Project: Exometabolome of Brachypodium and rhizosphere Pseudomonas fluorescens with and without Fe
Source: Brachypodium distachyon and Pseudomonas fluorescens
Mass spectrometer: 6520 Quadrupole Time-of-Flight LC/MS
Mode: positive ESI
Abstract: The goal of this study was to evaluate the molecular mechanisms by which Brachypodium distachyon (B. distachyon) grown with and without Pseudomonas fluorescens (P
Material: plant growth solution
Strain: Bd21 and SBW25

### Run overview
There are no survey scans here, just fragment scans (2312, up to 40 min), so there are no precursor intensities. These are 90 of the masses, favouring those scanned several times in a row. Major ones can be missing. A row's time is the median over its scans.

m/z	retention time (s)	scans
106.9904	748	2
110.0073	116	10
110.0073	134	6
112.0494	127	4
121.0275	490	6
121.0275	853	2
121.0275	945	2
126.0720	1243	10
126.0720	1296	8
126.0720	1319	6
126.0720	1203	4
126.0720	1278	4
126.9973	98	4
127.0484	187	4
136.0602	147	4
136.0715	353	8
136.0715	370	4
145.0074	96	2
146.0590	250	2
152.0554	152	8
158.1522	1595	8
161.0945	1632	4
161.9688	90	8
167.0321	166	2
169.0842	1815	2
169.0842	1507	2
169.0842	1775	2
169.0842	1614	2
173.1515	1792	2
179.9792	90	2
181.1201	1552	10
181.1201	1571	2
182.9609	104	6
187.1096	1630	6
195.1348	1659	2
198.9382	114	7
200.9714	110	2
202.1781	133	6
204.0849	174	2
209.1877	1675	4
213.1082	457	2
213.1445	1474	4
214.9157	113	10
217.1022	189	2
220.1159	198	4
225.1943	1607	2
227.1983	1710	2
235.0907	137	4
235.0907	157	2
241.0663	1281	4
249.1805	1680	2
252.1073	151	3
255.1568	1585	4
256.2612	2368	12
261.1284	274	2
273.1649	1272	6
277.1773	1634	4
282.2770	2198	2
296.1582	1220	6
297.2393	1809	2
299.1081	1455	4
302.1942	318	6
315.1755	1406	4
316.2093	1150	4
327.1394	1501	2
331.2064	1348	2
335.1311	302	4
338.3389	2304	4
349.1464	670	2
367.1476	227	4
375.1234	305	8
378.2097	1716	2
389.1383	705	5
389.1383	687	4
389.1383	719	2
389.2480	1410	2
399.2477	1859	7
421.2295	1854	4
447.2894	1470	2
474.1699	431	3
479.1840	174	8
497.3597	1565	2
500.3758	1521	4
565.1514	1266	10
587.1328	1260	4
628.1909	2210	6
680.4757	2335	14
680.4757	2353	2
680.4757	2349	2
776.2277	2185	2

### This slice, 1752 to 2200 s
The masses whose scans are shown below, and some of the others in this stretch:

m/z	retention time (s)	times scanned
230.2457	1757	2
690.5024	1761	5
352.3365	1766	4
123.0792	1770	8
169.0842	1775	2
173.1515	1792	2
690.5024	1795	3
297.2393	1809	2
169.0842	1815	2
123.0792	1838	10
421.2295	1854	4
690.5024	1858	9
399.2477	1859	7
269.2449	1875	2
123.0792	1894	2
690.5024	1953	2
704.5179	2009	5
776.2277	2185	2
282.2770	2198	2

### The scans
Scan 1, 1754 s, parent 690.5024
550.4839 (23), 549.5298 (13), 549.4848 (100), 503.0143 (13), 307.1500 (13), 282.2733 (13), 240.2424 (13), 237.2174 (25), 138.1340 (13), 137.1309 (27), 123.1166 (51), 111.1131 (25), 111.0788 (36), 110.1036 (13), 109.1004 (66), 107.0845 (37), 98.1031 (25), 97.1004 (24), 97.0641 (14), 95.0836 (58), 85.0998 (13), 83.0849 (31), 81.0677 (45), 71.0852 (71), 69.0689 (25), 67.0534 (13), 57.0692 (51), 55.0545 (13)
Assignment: [M+H]+ of PE 32:1, C37H72NO8P (rule-based lipid annotation).
Assigned peaks:
  55.0545 C4H7+
  57.0692 C4H9+
  67.0534 C5H7+
  69.0689 C5H9+
  71.0852 C5H11+
  83.0849 C6H11+
  85.0998 C6H13+
  97.0641 C6H9O+
  97.1004 C7H13+
  107.0845 C8H11+
  109.1004 C8H13+
  111.0788 C7H11O+
  123.1166 C9H15+
  137.1309 C10H17+
  307.1500 C17H23O5+
  549.4848 C35H65O4+

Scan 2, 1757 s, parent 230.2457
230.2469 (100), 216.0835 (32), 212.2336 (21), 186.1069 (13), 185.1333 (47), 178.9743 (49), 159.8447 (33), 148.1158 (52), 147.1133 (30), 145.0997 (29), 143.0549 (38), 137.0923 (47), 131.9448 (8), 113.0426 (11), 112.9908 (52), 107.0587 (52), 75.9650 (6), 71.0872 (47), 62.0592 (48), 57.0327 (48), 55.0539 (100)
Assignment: Tentative composition C14H32NO+. Much of the strong signal is not assigned to this ion.

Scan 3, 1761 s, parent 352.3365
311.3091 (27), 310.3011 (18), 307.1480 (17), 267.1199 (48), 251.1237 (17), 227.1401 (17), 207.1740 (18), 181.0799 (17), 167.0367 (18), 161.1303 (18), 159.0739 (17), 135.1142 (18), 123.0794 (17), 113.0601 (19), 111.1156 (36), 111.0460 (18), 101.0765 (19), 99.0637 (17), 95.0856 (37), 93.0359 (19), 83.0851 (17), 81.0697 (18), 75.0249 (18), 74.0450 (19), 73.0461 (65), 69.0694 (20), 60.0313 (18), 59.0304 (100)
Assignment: By mass alone: 111.1156 C8H15+, 95.0856 C7H11+, 83.0851 C6H11+, 81.0697 C6H9+, 69.0694 C5H9+.

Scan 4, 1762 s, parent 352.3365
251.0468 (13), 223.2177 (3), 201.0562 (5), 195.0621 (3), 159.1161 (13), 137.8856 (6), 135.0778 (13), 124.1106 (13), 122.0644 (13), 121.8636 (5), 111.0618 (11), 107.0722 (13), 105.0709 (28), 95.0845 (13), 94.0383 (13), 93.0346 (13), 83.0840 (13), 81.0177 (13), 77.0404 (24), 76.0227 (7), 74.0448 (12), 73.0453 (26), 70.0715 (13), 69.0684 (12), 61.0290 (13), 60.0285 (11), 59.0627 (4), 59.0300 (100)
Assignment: By mass alone: 124.1106 C8H14N+, 95.0845 C7H11+, 83.0840 C6H11+, 69.0684 C5H9+, 61.0290 C2H5O2+.

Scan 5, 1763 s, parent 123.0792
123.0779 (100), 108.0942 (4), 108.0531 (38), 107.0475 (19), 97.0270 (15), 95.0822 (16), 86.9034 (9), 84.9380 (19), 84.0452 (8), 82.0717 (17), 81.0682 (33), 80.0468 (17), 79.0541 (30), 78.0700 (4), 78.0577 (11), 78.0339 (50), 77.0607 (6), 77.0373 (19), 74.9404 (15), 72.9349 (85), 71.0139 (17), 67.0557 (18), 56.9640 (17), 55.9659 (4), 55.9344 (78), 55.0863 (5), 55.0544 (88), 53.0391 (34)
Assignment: Losses from the precursor: C2H2O to 81.0682, CH3NO to 78.0577, C2H6O to 77.0373. By mass alone: 79.0541 C6H7+, 78.0339 C5H4N+, 77.0373 C6H5+, 55.0544 C4H7+, 53.0391 C4H5+.

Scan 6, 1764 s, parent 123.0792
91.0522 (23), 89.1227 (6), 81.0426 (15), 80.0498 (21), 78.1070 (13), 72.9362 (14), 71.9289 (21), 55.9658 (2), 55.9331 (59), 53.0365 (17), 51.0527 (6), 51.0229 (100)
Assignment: C8H11O+; most likely C8H10O as [M+H]+. No structure assigned. Much of the strong signal is not assigned to this ion.

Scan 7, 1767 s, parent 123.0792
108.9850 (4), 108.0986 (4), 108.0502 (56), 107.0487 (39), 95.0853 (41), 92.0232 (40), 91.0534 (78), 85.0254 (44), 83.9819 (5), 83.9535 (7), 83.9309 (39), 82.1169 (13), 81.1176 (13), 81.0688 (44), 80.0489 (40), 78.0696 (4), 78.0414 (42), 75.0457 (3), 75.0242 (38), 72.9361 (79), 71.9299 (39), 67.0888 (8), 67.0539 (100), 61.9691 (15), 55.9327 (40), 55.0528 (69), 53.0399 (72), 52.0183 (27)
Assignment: Losses from the precursor: CO to 95.0853, CH4O to 91.0534, C2H2O to 81.0688. By mass alone: 107.0487 C7H7O+, 95.0853 C7H11+, 91.0534 C7H7+, 81.0688 C6H9+, 80.0489 C5H6N+, 67.0539 C5H7+, 55.0528 C4H7+, 52.0183 C3H2N+. Commonly read as 91.0534 (benzyl or tropylium), though other structures fit.

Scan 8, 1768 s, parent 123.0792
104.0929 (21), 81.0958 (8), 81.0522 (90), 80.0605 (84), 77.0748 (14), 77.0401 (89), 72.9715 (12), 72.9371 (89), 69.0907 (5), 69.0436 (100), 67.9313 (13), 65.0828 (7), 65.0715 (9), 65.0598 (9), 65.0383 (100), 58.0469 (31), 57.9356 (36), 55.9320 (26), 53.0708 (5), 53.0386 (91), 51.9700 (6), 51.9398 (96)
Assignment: C8H11O+; most likely C8H10O as [M+H]+. No structure assigned.

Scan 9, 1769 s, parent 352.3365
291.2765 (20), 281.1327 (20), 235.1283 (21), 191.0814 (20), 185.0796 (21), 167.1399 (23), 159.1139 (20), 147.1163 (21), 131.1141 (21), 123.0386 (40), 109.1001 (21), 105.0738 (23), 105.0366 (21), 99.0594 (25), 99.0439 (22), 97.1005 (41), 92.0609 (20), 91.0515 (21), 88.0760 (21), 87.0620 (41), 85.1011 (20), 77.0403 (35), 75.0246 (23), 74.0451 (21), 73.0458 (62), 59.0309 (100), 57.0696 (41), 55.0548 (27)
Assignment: By mass alone: 147.1163 C11H15+, 109.1001 C8H13+, 99.0439 C5H7O2+, 97.1005 C7H13+, 88.0760 C4H10NO+, 85.1011 C6H13+, 57.0696 C4H9+, 55.0548 C4H7+.

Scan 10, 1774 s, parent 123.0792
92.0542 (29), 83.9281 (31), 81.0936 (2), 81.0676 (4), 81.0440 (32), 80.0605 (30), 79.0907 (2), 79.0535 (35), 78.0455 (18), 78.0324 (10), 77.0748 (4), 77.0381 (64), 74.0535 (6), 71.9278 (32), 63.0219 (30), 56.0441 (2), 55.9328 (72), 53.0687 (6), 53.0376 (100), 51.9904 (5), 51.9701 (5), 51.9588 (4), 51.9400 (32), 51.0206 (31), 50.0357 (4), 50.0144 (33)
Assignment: C8H11O+; most likely C8H10O as [M+H]+. No structure assigned. Estimated probability 0.89.
Assigned peaks:
  50.0144 C4H2+•
  53.0376 C4H5+ (C4H6O lost)
  63.0219 C5H3+ (C3H8O lost)
  77.0381 C6H5+ (C2H6O lost)
  78.0455 C6H6+•
  79.0535 C6H7+ (C2H4O lost)
Possible structures for C8H10O [M+H]+ (probability):
  7% 3,4-Xylenol, Cc1ccc(O)cc1C
  4% 2-Ethylphenol, CCc1ccccc1O
  89% other

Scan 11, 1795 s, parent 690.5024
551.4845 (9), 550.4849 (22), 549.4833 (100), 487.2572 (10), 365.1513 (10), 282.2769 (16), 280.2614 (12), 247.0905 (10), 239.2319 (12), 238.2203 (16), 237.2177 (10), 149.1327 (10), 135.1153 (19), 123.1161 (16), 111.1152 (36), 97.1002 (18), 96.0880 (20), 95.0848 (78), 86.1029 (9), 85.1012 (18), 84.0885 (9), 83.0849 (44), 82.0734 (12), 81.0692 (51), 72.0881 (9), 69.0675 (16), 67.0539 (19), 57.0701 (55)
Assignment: [M+H]+ of PE 32:1, C37H72NO8P (rule-based lipid annotation).
Assigned peaks:
  57.0701 C4H9+
  67.0539 C5H7+
  81.0692 C6H9+
  83.0849 C6H11+
  85.1012 C6H13+
  95.0848 C7H11+
  97.1002 C7H13+
  111.1152 C8H15+
  123.1161 C9H15+
  135.1153 C10H15+
  237.2177 C16H29O+
  247.0905 C7H20O7P+
  280.2614 C18H34NO+
  282.2769 C18H36NO+
  549.4833 C35H65O4+

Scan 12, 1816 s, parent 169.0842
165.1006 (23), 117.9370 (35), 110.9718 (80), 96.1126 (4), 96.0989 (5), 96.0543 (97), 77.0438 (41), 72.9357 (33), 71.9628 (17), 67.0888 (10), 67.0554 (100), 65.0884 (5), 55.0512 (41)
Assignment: Tentative composition C9H13O3+. This scan alone may not settle the call. Much of the strong signal is not assigned to this ion.

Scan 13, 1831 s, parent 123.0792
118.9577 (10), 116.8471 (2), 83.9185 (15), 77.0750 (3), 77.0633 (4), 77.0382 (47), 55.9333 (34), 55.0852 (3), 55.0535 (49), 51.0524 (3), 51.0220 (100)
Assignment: C8H11O+; most likely C8H10O as [M+H]+. No structure assigned. Estimated probability 0.92.
Assigned peaks:
  51.0220 C4H3+ (C4H8O lost)
  55.0535 C4H7+ (C4H4O lost)
  77.0382 C6H5+ (C2H6O lost)
Possible structures for C8H10O [M+H]+ (probability):
  27% Ethyl phenyl ether, CCOc1ccccc1
  11% 2-Phenylethanol, OCCc1ccccc1
  6% 3,4-Xylenol, Cc1ccc(O)cc1C
  56% other

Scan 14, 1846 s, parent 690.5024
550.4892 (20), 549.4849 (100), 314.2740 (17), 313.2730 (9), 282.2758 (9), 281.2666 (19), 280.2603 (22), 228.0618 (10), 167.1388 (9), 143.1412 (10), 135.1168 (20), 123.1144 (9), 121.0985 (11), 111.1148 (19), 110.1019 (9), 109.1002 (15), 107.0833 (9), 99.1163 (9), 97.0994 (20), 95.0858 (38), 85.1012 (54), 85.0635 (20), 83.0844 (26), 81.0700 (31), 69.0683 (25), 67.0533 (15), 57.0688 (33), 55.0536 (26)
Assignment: [M+H]+ of PE 32:1, C37H72NO8P (rule-based lipid annotation).
Assigned peaks:
  55.0536 C4H7+
  57.0688 C4H9+
  67.0533 C5H7+
  69.0683 C5H9+
  81.0700 C6H9+
  83.0844 C6H11+
  85.0635 C5H9O+
  85.1012 C6H13+
  95.0858 C7H11+
  97.0994 C7H13+
  99.1163 C7H15+
  109.1002 C8H13+
  111.1148 C8H15+
  135.1168 C10H15+
  143.1412 C9H19O+
  228.0618 C6H15NO6P+
  280.2603 C18H34NO+
  282.2758 C18H36NO+
  549.4849 C35H65O4+

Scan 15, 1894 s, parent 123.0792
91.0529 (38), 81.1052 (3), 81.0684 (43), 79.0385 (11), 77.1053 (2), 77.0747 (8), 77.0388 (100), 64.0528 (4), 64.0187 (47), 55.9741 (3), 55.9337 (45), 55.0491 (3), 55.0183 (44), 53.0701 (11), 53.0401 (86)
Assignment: Composition C8H11O+; not identified further. Estimated probability 0.96.
Assigned peaks:
  55.0183 C3H3O+ (C5H8 lost)
  77.0388 C6H5+ (C2H6O lost)
  81.0684 C6H9+ (C2H2O lost)
  91.0529 C7H7+ (CH4O lost)

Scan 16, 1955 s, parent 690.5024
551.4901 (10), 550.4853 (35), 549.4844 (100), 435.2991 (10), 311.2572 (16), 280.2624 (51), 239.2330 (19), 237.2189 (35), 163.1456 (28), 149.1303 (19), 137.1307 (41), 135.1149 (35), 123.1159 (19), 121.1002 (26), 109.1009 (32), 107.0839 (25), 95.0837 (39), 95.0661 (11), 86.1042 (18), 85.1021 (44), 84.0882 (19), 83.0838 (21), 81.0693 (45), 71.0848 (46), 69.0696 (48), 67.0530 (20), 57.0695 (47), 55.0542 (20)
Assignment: Lipid: PE 32:1 (C37H72NO8P, [M+H]+).
Assigned peaks:
  55.0542 C4H7+
  57.0695 C4H9+
  67.0530 C5H7+
  69.0696 C5H9+
  71.0848 C5H11+
  81.0693 C6H9+
  83.0838 C6H11+
  95.0837 C7H11+
  107.0839 C8H11+
  109.1009 C8H13+
  121.1002 C9H13+
  123.1159 C9H15+
  135.1149 C10H15+
  137.1307 C10H17+
  149.1303 C11H17+
  237.2189 C16H29O+
  280.2624 C18H34NO+
  311.2572 C19H35O3+
  549.4844 C35H65O4+

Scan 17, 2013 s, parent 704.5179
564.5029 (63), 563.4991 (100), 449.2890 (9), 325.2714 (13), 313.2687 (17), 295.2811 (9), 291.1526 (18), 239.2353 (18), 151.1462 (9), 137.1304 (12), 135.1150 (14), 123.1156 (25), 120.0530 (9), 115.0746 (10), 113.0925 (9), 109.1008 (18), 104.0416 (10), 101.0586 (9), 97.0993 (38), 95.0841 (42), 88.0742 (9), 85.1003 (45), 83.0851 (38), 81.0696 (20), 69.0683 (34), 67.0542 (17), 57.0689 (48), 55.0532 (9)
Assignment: Lipid: PE 33:1 (C38H74NO8P, [M+H]+).
Assigned peaks:
  55.0532 C4H7+
  57.0689 C4H9+
  67.0542 C5H7+
  69.0683 C5H9+
  81.0696 C6H9+
  83.0851 C6H11+
  85.1003 C6H13+
  88.0742 C4H10NO+
  95.0841 C7H11+
  101.0586 C5H9O2+
  109.1008 C8H13+
  115.0746 C6H11O2+
  123.1156 C9H15+
  135.1150 C10H15+
  137.1304 C10H17+
  151.1462 C11H19+
  239.2353 C16H31O+
  325.2714 C20H37O3+
  563.4991 C36H67O4+

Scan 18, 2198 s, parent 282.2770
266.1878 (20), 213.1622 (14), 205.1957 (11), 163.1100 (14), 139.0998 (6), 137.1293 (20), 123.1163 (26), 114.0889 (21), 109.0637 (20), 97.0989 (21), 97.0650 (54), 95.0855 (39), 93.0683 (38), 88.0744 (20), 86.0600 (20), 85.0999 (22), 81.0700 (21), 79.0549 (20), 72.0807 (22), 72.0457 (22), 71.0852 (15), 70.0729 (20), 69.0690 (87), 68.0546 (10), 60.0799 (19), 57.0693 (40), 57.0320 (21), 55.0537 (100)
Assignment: C18H36NO+; most likely C18H35NO as [M+H]+. No structure assigned. Estimated probability 1.00.
Assigned peaks:
  55.0537 C4H7+
  57.0320 C3H5O+
  57.0693 C4H9+
  60.0799 C3H10N+
  69.0690 C5H9+
  71.0852 C5H11+
  72.0807 C4H10N+
  81.0700 C6H9+
  85.0999 C6H13+
  86.0600 C4H8NO+
  88.0744 C4H10NO+
  93.0683 C7H9+
  95.0855 C7H11+
  97.0650 C6H9O+
  109.0637 C7H9O+
  123.1163 C9H15+

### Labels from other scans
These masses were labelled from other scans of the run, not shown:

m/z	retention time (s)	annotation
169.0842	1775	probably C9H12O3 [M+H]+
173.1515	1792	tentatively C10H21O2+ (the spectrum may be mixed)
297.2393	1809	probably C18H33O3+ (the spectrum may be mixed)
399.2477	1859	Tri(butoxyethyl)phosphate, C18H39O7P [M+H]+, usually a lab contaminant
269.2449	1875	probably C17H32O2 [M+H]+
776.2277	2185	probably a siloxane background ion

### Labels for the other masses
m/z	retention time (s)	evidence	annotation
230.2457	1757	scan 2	tentatively C14H32NO+ (the spectrum may be mixed)
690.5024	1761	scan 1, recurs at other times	PE 32:1, C37H72NO8P [M+H]+ (perhaps background, or a peak's tail)
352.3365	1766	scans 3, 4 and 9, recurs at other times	unlabelled (perhaps background, or a peak's tail)
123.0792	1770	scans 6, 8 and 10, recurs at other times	probably C8H10O [M+H]+ (the spectrum may be mixed) (perhaps background, or a peak's tail)
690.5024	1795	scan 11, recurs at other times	PE 32:1, C37H72NO8P [M+H]+ (perhaps background, or a peak's tail)
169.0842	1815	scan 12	tentatively C9H13O3+ (the spectrum may be mixed)
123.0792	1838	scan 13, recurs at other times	probably C8H10O [M+H]+ (perhaps background, or a peak's tail)
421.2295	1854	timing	probably [M+Na]+ of the molecule that gives 399.2477 (Tri(butoxyethyl)phosphate), usually a lab contaminant
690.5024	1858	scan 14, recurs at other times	PE 32:1, C37H72NO8P [M+H]+ (perhaps background, or a peak's tail)
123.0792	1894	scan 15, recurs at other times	C8H11O+ (perhaps background, or a peak's tail)
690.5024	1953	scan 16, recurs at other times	PE 32:1, C37H72NO8P [M+H]+ (perhaps background, or a peak's tail)
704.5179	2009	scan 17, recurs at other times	PE 33:1, C38H74NO8P [M+H]+ (perhaps background, or a peak's tail)
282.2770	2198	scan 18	probably C18H35NO [M+H]+

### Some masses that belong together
- At 1859 s, 2 masses probably come from one molecule, Tri(butoxyethyl)phosphate (C18H39O7P), usually a lab contaminant: 399.2477 [M+H]+ and 421.2295 [M+Na]+.